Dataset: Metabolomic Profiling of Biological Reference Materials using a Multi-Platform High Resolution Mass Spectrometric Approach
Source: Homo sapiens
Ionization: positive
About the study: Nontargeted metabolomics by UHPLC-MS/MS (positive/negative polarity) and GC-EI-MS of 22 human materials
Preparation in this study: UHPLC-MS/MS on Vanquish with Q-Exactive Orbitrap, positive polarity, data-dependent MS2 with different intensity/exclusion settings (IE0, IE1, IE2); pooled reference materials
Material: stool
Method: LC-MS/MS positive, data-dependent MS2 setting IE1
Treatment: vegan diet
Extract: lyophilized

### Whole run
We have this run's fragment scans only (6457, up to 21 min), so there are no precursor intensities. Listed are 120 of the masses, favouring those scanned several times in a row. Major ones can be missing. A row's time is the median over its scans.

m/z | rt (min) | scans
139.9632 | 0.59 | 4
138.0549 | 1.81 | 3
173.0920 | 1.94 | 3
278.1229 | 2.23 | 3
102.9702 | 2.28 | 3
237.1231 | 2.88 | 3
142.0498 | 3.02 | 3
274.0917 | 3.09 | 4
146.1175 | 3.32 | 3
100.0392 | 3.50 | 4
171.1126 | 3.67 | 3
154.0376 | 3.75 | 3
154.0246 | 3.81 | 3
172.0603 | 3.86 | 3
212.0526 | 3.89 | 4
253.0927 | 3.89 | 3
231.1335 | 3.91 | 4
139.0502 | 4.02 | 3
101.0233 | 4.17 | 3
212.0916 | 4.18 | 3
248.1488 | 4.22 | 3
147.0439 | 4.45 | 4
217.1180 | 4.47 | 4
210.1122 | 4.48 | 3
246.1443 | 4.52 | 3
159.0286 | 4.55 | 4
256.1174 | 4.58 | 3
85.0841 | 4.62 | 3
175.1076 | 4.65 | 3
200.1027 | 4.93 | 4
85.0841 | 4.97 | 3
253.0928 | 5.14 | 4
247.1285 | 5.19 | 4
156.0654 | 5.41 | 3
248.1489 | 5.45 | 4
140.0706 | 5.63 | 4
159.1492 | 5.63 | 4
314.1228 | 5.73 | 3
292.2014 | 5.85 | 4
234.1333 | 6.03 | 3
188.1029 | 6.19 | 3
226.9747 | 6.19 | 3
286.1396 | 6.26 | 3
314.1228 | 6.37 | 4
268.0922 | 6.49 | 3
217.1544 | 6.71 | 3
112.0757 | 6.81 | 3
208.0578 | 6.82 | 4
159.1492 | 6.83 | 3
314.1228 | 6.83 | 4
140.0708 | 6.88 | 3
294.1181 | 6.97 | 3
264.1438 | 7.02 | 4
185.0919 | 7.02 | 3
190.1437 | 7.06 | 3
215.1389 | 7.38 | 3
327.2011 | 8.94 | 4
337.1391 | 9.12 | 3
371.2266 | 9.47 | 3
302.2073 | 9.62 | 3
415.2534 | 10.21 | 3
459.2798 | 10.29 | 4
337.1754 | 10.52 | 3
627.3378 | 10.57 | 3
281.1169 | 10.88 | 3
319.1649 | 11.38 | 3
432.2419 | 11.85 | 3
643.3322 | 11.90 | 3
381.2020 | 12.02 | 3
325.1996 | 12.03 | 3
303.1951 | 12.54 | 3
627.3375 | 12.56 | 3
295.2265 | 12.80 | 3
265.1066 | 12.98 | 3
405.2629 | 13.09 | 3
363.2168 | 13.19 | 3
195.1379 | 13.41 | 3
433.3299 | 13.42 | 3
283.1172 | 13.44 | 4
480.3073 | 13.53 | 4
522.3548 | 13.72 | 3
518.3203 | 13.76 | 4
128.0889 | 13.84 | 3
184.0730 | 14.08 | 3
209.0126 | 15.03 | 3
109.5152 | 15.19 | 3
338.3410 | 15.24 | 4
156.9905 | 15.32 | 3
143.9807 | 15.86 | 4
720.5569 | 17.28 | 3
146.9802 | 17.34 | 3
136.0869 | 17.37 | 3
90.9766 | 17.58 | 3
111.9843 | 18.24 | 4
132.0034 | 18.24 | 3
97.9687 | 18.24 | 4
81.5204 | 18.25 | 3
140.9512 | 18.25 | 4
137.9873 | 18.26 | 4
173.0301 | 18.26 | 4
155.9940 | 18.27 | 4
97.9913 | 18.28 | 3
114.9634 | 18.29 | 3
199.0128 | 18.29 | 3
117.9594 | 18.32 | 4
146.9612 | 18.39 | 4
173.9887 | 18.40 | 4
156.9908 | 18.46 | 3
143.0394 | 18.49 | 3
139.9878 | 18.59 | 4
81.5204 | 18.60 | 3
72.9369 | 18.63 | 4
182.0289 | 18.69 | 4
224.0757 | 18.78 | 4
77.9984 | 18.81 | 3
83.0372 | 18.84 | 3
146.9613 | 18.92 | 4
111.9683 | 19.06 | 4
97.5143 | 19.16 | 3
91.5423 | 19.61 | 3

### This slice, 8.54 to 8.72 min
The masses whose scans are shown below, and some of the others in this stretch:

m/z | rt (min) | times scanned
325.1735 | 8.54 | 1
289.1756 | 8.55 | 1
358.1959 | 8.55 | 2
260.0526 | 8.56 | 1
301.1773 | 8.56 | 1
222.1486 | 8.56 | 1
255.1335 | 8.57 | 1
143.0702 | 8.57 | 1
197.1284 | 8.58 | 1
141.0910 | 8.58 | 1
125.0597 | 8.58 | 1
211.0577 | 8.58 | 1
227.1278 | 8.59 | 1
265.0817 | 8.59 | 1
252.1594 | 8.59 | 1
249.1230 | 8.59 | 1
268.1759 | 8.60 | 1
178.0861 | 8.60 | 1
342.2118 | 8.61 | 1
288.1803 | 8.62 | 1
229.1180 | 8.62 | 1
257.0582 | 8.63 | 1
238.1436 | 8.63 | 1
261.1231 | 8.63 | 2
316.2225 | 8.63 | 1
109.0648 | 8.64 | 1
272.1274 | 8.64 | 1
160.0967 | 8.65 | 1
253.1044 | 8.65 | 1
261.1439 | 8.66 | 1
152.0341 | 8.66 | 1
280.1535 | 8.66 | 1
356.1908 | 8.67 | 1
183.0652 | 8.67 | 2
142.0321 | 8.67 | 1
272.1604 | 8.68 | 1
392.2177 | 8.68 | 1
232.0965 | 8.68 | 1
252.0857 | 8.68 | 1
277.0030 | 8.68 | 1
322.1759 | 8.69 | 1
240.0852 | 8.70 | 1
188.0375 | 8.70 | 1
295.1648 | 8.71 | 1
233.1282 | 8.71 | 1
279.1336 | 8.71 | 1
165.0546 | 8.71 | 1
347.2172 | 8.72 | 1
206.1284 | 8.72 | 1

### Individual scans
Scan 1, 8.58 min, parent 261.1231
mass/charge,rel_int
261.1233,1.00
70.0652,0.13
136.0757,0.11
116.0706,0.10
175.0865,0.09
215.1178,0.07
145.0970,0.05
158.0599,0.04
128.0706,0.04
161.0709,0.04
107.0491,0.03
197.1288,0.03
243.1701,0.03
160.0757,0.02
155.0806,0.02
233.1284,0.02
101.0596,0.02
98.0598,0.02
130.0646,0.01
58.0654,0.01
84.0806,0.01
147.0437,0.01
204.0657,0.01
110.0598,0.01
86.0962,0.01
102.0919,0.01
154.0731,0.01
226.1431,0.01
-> Best ion formula, uncertain: C14H17N2O3+.
Assigned peaks:
58.0654 C3H8N+
70.0652 C4H8N+
84.0806 C5H10N+
86.0962 C5H12N+
98.0598 C5H8NO+
101.0596 C5H9O2+
102.0919 C5H12NO+
107.0491 C7H7O+
110.0598 C6H8NO+
116.0706 C5H10NO2+
128.0706 C6H10NO2+
130.0646 C9H8N+
136.0757 C8H10NO+
145.0970 C6H13N2O2+
147.0437 C9H7O2+
155.0806 C7H11N2O2+
158.0599 C10H8NO+
160.0757 C10H10NO+
161.0709 C9H9N2O+
175.0865 C10H11N2O+ (loss of C4H6O2)
204.0657 C11H10NO3+ (loss of C3H7N)
215.1178 C13H15N2O+ (loss of CH2O2)
233.1284 C13H17N2O2+ (loss of CO)
261.1233 C14H17N2O3+ precursor

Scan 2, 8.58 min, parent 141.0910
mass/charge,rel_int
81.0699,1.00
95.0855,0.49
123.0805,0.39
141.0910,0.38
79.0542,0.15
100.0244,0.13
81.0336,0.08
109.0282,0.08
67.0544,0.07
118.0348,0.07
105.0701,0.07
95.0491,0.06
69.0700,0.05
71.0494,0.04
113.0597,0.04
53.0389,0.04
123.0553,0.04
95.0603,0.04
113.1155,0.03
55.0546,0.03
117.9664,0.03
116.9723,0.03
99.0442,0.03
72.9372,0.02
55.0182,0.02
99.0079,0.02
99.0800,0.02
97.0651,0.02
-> The ion is C8H13O2+. A better scan would help confirm this.
Assigned peaks:
67.0544 C5H7+ (loss of C3H6O2)
69.0700 C5H9+ (loss of C3H4O2)
71.0494 C4H7O+ (loss of C4H6O)
79.0542 C6H7+ (loss of C2H6O2)
81.0336 C5H5O+ (loss of C3H8O)
81.0699 C6H9+ (loss of C2H4O2)
95.0491 C6H7O+ (loss of C2H6O)
95.0855 C7H11+ (loss of CH2O2)
105.0701 C8H9+ (loss of 2 H2O)
113.0597 C6H9O2+ (loss of C2H4)
123.0805 C8H11O+ (loss of H2O)
141.0910 C8H13O2+ precursor

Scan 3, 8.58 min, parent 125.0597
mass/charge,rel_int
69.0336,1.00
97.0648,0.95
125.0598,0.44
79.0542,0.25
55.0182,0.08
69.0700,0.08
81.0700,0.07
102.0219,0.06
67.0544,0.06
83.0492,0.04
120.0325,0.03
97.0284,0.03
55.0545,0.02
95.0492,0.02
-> The ion is C7H9O2+.
Assigned peaks:
55.0182 C3H3O+ (loss of C4H6O)
67.0544 C5H7+ (loss of C2H2O2)
69.0336 C4H5O+ (loss of C3H4O)
69.0700 C5H9+ (loss of C2O2)
79.0542 C6H7+ (loss of CH2O2)
81.0700 C6H9+ (loss of CO2)
97.0648 C6H9O+ (loss of CO)
125.0598 C7H9O2+ precursor

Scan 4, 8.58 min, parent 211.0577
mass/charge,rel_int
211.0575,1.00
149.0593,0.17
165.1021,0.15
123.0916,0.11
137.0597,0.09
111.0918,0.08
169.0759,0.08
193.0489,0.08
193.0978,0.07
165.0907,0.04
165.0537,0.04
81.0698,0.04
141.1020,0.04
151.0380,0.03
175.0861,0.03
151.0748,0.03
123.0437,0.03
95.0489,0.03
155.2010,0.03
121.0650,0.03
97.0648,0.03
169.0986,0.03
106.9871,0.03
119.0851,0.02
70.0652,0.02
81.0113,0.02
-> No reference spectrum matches. No confident formula. Low-mass fragments fit 97.0648 C6H9O+, 95.0489 C6H7O+, 81.0698 C6H9+.

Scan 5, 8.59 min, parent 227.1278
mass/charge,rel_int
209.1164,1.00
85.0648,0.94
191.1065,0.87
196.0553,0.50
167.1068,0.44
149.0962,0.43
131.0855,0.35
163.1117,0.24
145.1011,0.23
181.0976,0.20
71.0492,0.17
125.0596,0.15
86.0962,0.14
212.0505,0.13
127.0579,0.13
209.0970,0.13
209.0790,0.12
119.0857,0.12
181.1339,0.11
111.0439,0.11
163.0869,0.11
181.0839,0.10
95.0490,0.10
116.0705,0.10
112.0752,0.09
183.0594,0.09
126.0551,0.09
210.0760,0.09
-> Level 4: C12H18O4 | [M+H]+.
Assigned peaks:
71.0492 C4H7O+
85.0648 C5H9O+
95.0490 C6H7O+
111.0439 C6H7O2+
119.0857 C9H11+
125.0596 C7H9O2+
131.0855 C10H11+
145.1011 C11H13+
149.0962 C10H13O+ (loss of C2H6O3)
163.1117 C11H15O+ (loss of CH2O2 + H2O)
167.1068 C10H15O2+ (loss of C2H4O2)
191.1065 C12H15O2+ (loss of 2 H2O)
209.1164 C12H17O3+ (loss of H2O)

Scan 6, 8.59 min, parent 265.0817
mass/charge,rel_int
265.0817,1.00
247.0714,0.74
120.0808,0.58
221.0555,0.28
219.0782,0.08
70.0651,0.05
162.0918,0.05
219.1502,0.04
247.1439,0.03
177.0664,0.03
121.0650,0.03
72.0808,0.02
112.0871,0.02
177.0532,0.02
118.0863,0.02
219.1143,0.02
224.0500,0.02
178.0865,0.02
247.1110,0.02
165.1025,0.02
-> Ion C12H13N2O5+, likely [M+H]+ of C12H12N2O5; structure open.
Assigned peaks:
70.0651 C4H8N+
120.0808 C8H10N+
121.0650 C8H9O+
162.0918 C10H12NO+
177.0664 C9H9N2O2+ (loss of C3H4O3)
221.0555 C10H9N2O4+ (loss of C2H4O)
247.0714 C12H11N2O4+ (loss of H2O)
265.0817 C12H13N2O5+ precursor

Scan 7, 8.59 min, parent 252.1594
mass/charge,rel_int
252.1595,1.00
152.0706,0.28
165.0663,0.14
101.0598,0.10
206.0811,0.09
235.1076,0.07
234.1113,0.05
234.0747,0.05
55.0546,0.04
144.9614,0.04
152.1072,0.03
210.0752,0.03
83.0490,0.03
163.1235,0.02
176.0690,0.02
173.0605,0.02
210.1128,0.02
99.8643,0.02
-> Ion C14H22NO3+, likely [M+H]+ of C14H21NO3; structure open.
Assigned peaks:
55.0546 C4H7+
83.0490 C5H7O+
101.0598 C5H9O2+
152.0706 C8H10NO2+
152.1072 C9H14NO+
210.1128 C11H16NO3+ (loss of C3H6)
252.1595 C14H22NO3+ precursor
Possible structures for C14H21NO3 [M+H]+ (probability):
N-[4-(6-hydroxyhexoxy)phenyl]acetamide, CC(=O)Nc1ccc(OCCCCCCO)cc1: 0.11
other: 0.89

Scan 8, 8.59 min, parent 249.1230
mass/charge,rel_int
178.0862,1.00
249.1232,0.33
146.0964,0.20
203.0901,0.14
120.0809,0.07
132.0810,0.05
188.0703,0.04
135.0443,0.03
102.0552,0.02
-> Ion C13H17N2O3+, likely [M+H]+ of C13H16N2O3; structure open.
Assigned peaks:
120.0809 C8H10N+
132.0810 C9H10N+
146.0964 C10H12N+
178.0862 C10H12NO2+ (loss of C3H5NO)
249.1232 C13H17N2O3+ precursor
Possible structures for C13H16N2O3 [M+H]+ (probability):
CC(N)C(=O)N1Cc2ccccc2CC1C(=O)O: 0.28
CNCC(=O)N1Cc2ccccc2CC1C(=O)O: 0.04
other: 0.68

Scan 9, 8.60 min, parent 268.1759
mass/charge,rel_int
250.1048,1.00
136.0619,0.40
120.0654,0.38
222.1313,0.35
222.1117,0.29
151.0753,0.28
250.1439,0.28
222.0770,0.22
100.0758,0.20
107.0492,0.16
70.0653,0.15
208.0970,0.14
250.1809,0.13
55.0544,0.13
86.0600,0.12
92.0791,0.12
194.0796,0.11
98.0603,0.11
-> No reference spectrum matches. No confident formula. Low-mass fragments fit 136.0619 C5H6N5+, 120.0654 C4H10NO3+, 55.0544 C4H7+. Commonly read as 136.0619 (protonated adenine), though other structures fit.

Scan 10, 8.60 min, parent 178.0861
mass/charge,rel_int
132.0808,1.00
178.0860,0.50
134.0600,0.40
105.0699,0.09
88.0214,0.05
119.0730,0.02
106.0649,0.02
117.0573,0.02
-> The ion is C10H12NO2+.
Assigned peaks:
105.0699 C8H9+ (loss of C2H3NO2)
132.0808 C9H10N+ (loss of CH2O2)
134.0600 C8H8NO+ (loss of C2H4O)
178.0860 C10H12NO2+ precursor

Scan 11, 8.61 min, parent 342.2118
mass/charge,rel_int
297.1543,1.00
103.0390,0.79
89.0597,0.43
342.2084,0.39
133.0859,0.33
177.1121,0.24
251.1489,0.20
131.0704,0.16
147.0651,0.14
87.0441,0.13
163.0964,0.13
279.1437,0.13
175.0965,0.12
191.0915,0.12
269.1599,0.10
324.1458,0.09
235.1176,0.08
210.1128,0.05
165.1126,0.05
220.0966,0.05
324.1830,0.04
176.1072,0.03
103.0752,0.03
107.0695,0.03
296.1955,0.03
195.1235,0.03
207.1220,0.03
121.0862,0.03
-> Tentatively CCOC(=O)COCCOCCOCCOCCOCCO or a related isomer (C14H28O8, [M+NH4]+).
Assigned peaks:
87.0441 C4H7O2+
89.0597 C4H9O2+
103.0390 C4H7O3+
131.0704 C6H11O3+
133.0859 C6H13O3+
147.0651 C6H11O4+
163.0964 C7H15O4+
165.1126 C7H17O4+
175.0965 C8H15O4+
177.1121 C8H17O4+
210.1128 C11H16NO3+
251.1489 C11H23O6+ (loss of C3H9NO2)
269.1599 C11H25O7+ (loss of C3H7NO)
279.1437 C12H23O7+
297.1543 C12H25O8+ (loss of C2H7N)
342.2084 C14H32NO8+ precursor
Possible structures for C14H28O8 [M+NH4]+ (probability):
CCOC(=O)COCCOCCOCCOCCOCCO: 0.42
other: 0.58

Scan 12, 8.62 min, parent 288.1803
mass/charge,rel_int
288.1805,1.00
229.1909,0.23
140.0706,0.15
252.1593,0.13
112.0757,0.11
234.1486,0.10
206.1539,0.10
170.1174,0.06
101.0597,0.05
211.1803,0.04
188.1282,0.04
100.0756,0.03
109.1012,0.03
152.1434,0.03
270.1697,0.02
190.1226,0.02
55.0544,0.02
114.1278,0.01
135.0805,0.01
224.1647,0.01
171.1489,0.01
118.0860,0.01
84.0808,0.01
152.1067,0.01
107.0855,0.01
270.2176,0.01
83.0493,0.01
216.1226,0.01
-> Ion C14H26NO5+, likely [M+H]+ of C14H25NO5; structure open.
Assigned peaks:
55.0544 C4H7+
100.0756 C5H10NO+
101.0597 C5H9O2+
109.1012 C8H13+
112.0757 C6H10NO+
114.1278 C7H16N+
118.0860 C5H12NO2+
135.0805 C9H11O+
140.0706 C7H10NO2+
152.1434 C10H18N+
170.1174 C9H16NO2+
188.1282 C9H18NO3+
190.1226 C12H16NO+
206.1539 C13H20NO+
224.1647 C13H22NO2+ (loss of CH2O2 + H2O)
234.1486 C14H20NO2+ (loss of 3 H2O)
252.1593 C14H22NO3+ (loss of 2 H2O)
270.1697 C14H24NO4+ (loss of H2O)
288.1805 C14H26NO5+ precursor

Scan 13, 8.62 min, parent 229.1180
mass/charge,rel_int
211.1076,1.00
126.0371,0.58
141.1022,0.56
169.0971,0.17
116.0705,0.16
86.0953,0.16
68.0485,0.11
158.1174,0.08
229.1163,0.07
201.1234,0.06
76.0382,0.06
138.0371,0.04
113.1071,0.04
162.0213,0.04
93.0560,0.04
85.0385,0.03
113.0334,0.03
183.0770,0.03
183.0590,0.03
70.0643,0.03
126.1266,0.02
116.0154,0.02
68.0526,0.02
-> Ion C10H17N2O4+, likely [M+H]+ of C10H16N2O4; structure open. A better scan would help confirm this.
Assigned peaks:
68.0485 C4H6N+
116.0705 C5H10NO2+
141.1022 C7H13N2O+ (loss of C3H4O3)
158.1174 C8H16NO2+ (loss of C2HNO2)
169.0971 C8H13N2O2+ (loss of C2H4O2)
201.1234 C9H17N2O3+ (loss of CO)
211.1076 C10H15N2O3+ (loss of H2O)
229.1163 C10H17N2O4+ precursor
Possible structures for C10H16N2O4 [M+H]+ (probability):
CC(C)CC1NC(=O)C(CC(=O)O)NC1=O: 0.19
2-(5-butan-2-yl-3,6-dioxopiperazin-2-yl)acetic acid, CCC(C)C1NC(=O)C(CC(=O)O)NC1=O (in silico): 0.03
other: 0.78

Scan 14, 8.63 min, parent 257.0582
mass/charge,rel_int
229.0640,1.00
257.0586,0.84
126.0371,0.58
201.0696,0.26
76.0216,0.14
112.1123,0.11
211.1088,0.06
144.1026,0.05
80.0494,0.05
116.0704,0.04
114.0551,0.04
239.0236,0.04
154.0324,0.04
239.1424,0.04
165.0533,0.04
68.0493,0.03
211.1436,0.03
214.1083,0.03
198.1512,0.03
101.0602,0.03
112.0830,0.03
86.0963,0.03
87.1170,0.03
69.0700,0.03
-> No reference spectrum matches. Tentative formulas, best first: C10H13N2O4S+, score 0.25. Precursor loses CO to 229.0640.

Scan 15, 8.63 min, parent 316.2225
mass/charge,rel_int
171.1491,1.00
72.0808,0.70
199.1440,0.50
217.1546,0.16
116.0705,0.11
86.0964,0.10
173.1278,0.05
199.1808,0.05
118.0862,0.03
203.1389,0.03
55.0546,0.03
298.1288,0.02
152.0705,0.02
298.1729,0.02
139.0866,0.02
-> Likely CC(C)C(N)C(=O)NC(C(=O)NC(C(=O)O)C(C)C)C(C)C or a close isomer (C15H29N3O4, [M+H]+).
Assigned peaks:
72.0808 C4H10N+
86.0964 C5H12N+
116.0705 C5H10NO2+
171.1491 C9H19N2O+
173.1278 C8H17N2O2+
199.1440 C10H19N2O2+
199.1808 C11H23N2O+
217.1546 C10H21N2O3+ (loss of C5H9NO)

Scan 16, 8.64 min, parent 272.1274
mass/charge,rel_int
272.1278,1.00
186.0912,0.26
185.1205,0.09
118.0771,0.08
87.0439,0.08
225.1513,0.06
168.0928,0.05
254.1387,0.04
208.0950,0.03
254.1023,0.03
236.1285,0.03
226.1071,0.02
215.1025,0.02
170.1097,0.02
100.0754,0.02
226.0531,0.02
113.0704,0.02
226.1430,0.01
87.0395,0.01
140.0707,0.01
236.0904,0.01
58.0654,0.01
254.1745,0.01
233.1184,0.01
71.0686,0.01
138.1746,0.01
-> Best ion formula, uncertain: C16H18NO3+.
Assigned peaks:
58.0654 C3H8N+
87.0439 C4H7O2+
100.0754 C5H10NO+
118.0771 C9H10+•
140.0707 C7H10NO2+
168.0928 C13H12+•
185.1205 C13H15N+•
186.0912 C12H12NO+ (loss of C4H6O2)
272.1278 C16H18NO3+ precursor

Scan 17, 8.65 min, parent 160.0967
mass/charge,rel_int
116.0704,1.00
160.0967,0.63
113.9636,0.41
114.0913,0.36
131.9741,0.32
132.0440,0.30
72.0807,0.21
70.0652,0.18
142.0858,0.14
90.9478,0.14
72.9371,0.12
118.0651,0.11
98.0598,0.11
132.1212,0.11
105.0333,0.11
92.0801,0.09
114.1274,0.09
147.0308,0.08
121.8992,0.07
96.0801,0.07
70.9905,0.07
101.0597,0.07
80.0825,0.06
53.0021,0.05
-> The ion is C7H14NO3+.
Assigned peaks:
53.0021 C3HO+
70.0652 C4H8N+ (loss of C3H6O3)
72.0807 C4H10N+ (loss of C3H4O3)
96.0801 C6H10N+ (loss of CH2O2 + H2O)
98.0598 C5H8NO+ (loss of C2H6O2)
101.0597 C5H9O2+ (loss of C2H5NO)
114.0913 C6H12NO+ (loss of CH2O2)
116.0704 C5H10NO2+ (loss of C2H4O)
142.0858 C7H12NO2+ (loss of H2O)
160.0967 C7H14NO3+ precursor

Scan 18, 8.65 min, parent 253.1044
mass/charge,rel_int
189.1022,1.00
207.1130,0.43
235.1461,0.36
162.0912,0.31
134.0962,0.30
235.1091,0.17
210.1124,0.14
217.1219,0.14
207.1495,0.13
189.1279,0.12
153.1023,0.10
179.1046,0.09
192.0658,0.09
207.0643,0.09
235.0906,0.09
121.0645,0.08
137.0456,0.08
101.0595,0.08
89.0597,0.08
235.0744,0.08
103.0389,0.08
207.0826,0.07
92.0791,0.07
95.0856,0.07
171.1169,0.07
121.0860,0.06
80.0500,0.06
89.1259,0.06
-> Best ion formula, uncertain: C11H18NaO5+. Another ion of the same compound would help confirm this.

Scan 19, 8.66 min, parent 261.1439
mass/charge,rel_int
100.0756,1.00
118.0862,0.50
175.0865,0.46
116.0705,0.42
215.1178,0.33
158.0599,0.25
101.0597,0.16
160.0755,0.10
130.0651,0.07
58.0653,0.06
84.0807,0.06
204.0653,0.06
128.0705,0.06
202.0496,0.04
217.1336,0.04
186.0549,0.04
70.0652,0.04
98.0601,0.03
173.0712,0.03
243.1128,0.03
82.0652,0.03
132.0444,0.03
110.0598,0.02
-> Ion C11H21N2O5+, likely [M+H]+ of C11H20N2O5; structure open. Likely class: Carboxylic acids and derivatives.
Assigned peaks:
58.0653 C3H8N+
84.0807 C5H10N+
100.0756 C5H10NO+
101.0597 C5H9O2+
116.0705 C5H10NO2+
118.0862 C5H12NO2+
128.0705 C6H10NO2+
130.0651 C9H8N+
158.0599 C10H8NO+
160.0755 C10H10NO+
175.0865 C10H11N2O+

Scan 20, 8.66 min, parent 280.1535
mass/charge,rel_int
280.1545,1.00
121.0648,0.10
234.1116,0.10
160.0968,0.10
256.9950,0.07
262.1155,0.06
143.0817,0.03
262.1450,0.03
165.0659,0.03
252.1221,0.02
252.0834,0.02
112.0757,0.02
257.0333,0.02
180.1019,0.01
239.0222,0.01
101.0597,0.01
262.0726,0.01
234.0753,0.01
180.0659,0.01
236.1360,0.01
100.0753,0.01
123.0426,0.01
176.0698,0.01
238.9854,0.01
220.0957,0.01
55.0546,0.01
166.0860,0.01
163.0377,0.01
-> Best ion formula, uncertain: C15H22NO4+.
Assigned peaks:
55.0546 C4H7+
100.0753 C5H10NO+
101.0597 C5H9O2+
112.0757 C6H10NO+
121.0648 C8H9O+
160.0968 C7H14NO3+
166.0860 C9H12NO2+
176.0698 C10H10NO2+
180.0659 C9H10NO3+
180.1019 C10H14NO2+
234.1116 C13H16NO3+ (loss of C2H6O)
252.1221 C13H18NO4+ (loss of C2H4)
280.1545 C15H22NO4+ precursor

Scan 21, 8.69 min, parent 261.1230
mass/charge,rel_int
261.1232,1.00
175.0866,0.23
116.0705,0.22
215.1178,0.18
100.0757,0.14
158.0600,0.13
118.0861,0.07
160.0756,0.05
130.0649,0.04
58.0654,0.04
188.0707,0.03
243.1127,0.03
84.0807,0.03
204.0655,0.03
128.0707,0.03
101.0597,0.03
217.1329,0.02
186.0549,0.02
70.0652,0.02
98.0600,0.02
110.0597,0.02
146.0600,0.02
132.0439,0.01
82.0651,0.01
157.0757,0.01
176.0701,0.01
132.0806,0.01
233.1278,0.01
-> Ion C14H17N2O3+, likely [M+H]+ of C14H16N2O3; structure open.
Assigned peaks:
58.0654 C3H8N+
70.0652 C4H8N+
82.0651 C5H8N+
84.0807 C5H10N+
98.0600 C5H8NO+
100.0757 C5H10NO+
101.0597 C5H9O2+
110.0597 C6H8NO+
116.0705 C5H10NO2+
118.0861 C5H12NO2+
128.0707 C6H10NO2+
130.0649 C9H8N+
132.0439 C8H6NO+
146.0600 C9H8NO+
157.0757 C10H9N2+
158.0600 C10H8NO+
160.0756 C10H10NO+
175.0866 C10H11N2O+ (loss of C4H6O2)
186.0549 C11H8NO2+ (loss of C3H9NO)
188.0707 C11H10NO2+ (loss of C3H7NO)
204.0655 C11H10NO3+ (loss of C3H7N)
215.1178 C13H15N2O+ (loss of CH2O2)
217.1329 C13H17N2O+ (loss of CO2)
243.1127 C14H15N2O2+ (loss of H2O)
261.1232 C14H17N2O3+ precursor
Possible structures for C14H16N2O3 [M+H]+ (probability):
CC1(C)NC(C(=O)O)CC12C(=O)Nc1ccccc12 (in silico): 0.07
CCC1NC(C(=O)O)CC12C(=O)Nc1ccccc12 (in silico): 0.03
other: 0.90

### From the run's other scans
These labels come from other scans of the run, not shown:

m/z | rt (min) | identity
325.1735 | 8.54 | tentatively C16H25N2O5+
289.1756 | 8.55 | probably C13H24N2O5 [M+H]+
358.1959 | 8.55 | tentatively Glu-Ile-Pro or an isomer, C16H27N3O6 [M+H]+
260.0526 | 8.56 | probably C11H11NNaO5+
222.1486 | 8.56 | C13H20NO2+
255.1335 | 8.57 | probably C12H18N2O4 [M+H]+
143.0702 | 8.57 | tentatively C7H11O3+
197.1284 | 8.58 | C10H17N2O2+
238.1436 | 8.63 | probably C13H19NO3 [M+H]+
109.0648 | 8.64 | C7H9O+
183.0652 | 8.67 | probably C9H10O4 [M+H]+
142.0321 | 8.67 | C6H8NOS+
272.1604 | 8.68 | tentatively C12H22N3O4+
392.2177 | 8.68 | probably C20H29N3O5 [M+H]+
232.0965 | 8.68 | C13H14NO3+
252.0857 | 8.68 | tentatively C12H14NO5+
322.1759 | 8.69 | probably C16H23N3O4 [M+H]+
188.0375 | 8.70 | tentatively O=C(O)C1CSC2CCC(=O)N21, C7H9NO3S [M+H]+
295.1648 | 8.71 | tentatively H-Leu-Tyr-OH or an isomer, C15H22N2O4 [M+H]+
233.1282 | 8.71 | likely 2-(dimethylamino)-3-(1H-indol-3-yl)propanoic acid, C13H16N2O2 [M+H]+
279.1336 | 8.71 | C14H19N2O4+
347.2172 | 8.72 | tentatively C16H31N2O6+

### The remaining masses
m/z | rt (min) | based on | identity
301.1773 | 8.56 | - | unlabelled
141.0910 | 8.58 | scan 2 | probably C8H13O2+
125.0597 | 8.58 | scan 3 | C7H9O2+
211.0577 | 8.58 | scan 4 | unlabelled
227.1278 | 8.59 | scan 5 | probably C12H18O4 [M+H]+
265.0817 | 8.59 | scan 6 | probably C12H12N2O5 [M+H]+
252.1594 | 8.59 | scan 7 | probably C14H21NO3 [M+H]+
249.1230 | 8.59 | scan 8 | probably C13H16N2O3 [M+H]+
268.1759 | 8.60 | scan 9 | unlabelled
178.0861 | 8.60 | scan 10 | C10H12NO2+
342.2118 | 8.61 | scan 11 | tentatively CCOC(=O)COCCOCCOCCOCCOCCO or an isomer, C14H28O8 [M+NH4]+, usually a lab contaminant
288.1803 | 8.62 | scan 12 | probably C14H25NO5 [M+H]+
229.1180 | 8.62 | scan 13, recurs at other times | probably C10H16N2O4 [M+H]+ (perhaps background, or a peak's tail)
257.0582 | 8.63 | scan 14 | unlabelled
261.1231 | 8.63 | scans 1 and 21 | probably C14H16N2O3 [M+H]+
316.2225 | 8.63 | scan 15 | likely CC(C)C(N)C(=O)NC(C(=O)NC(C(=O)O)C(C)C)C(C)C or an isomer, C15H29N3O4 [M+H]+
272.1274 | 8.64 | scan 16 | tentatively C16H18NO3+
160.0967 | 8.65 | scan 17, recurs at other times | C7H14NO3+ (perhaps background, or a peak's tail)
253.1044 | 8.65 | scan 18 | tentatively C11H18NaO5+
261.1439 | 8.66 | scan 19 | probably C11H20N2O5 [M+H]+
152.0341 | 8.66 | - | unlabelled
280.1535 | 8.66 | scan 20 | tentatively C15H22NO4+
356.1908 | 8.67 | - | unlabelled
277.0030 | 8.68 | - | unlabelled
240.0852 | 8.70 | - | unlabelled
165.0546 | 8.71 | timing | probably [M+H-H2O]+ of the molecule that gives 183.0652 (C9H10O4)
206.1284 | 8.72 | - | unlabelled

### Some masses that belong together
- At 8.67 min, 2 masses probably come from one molecule, C9H10O4: 183.0652 [M+H]+ and 165.0546 [M+H-H2O]+.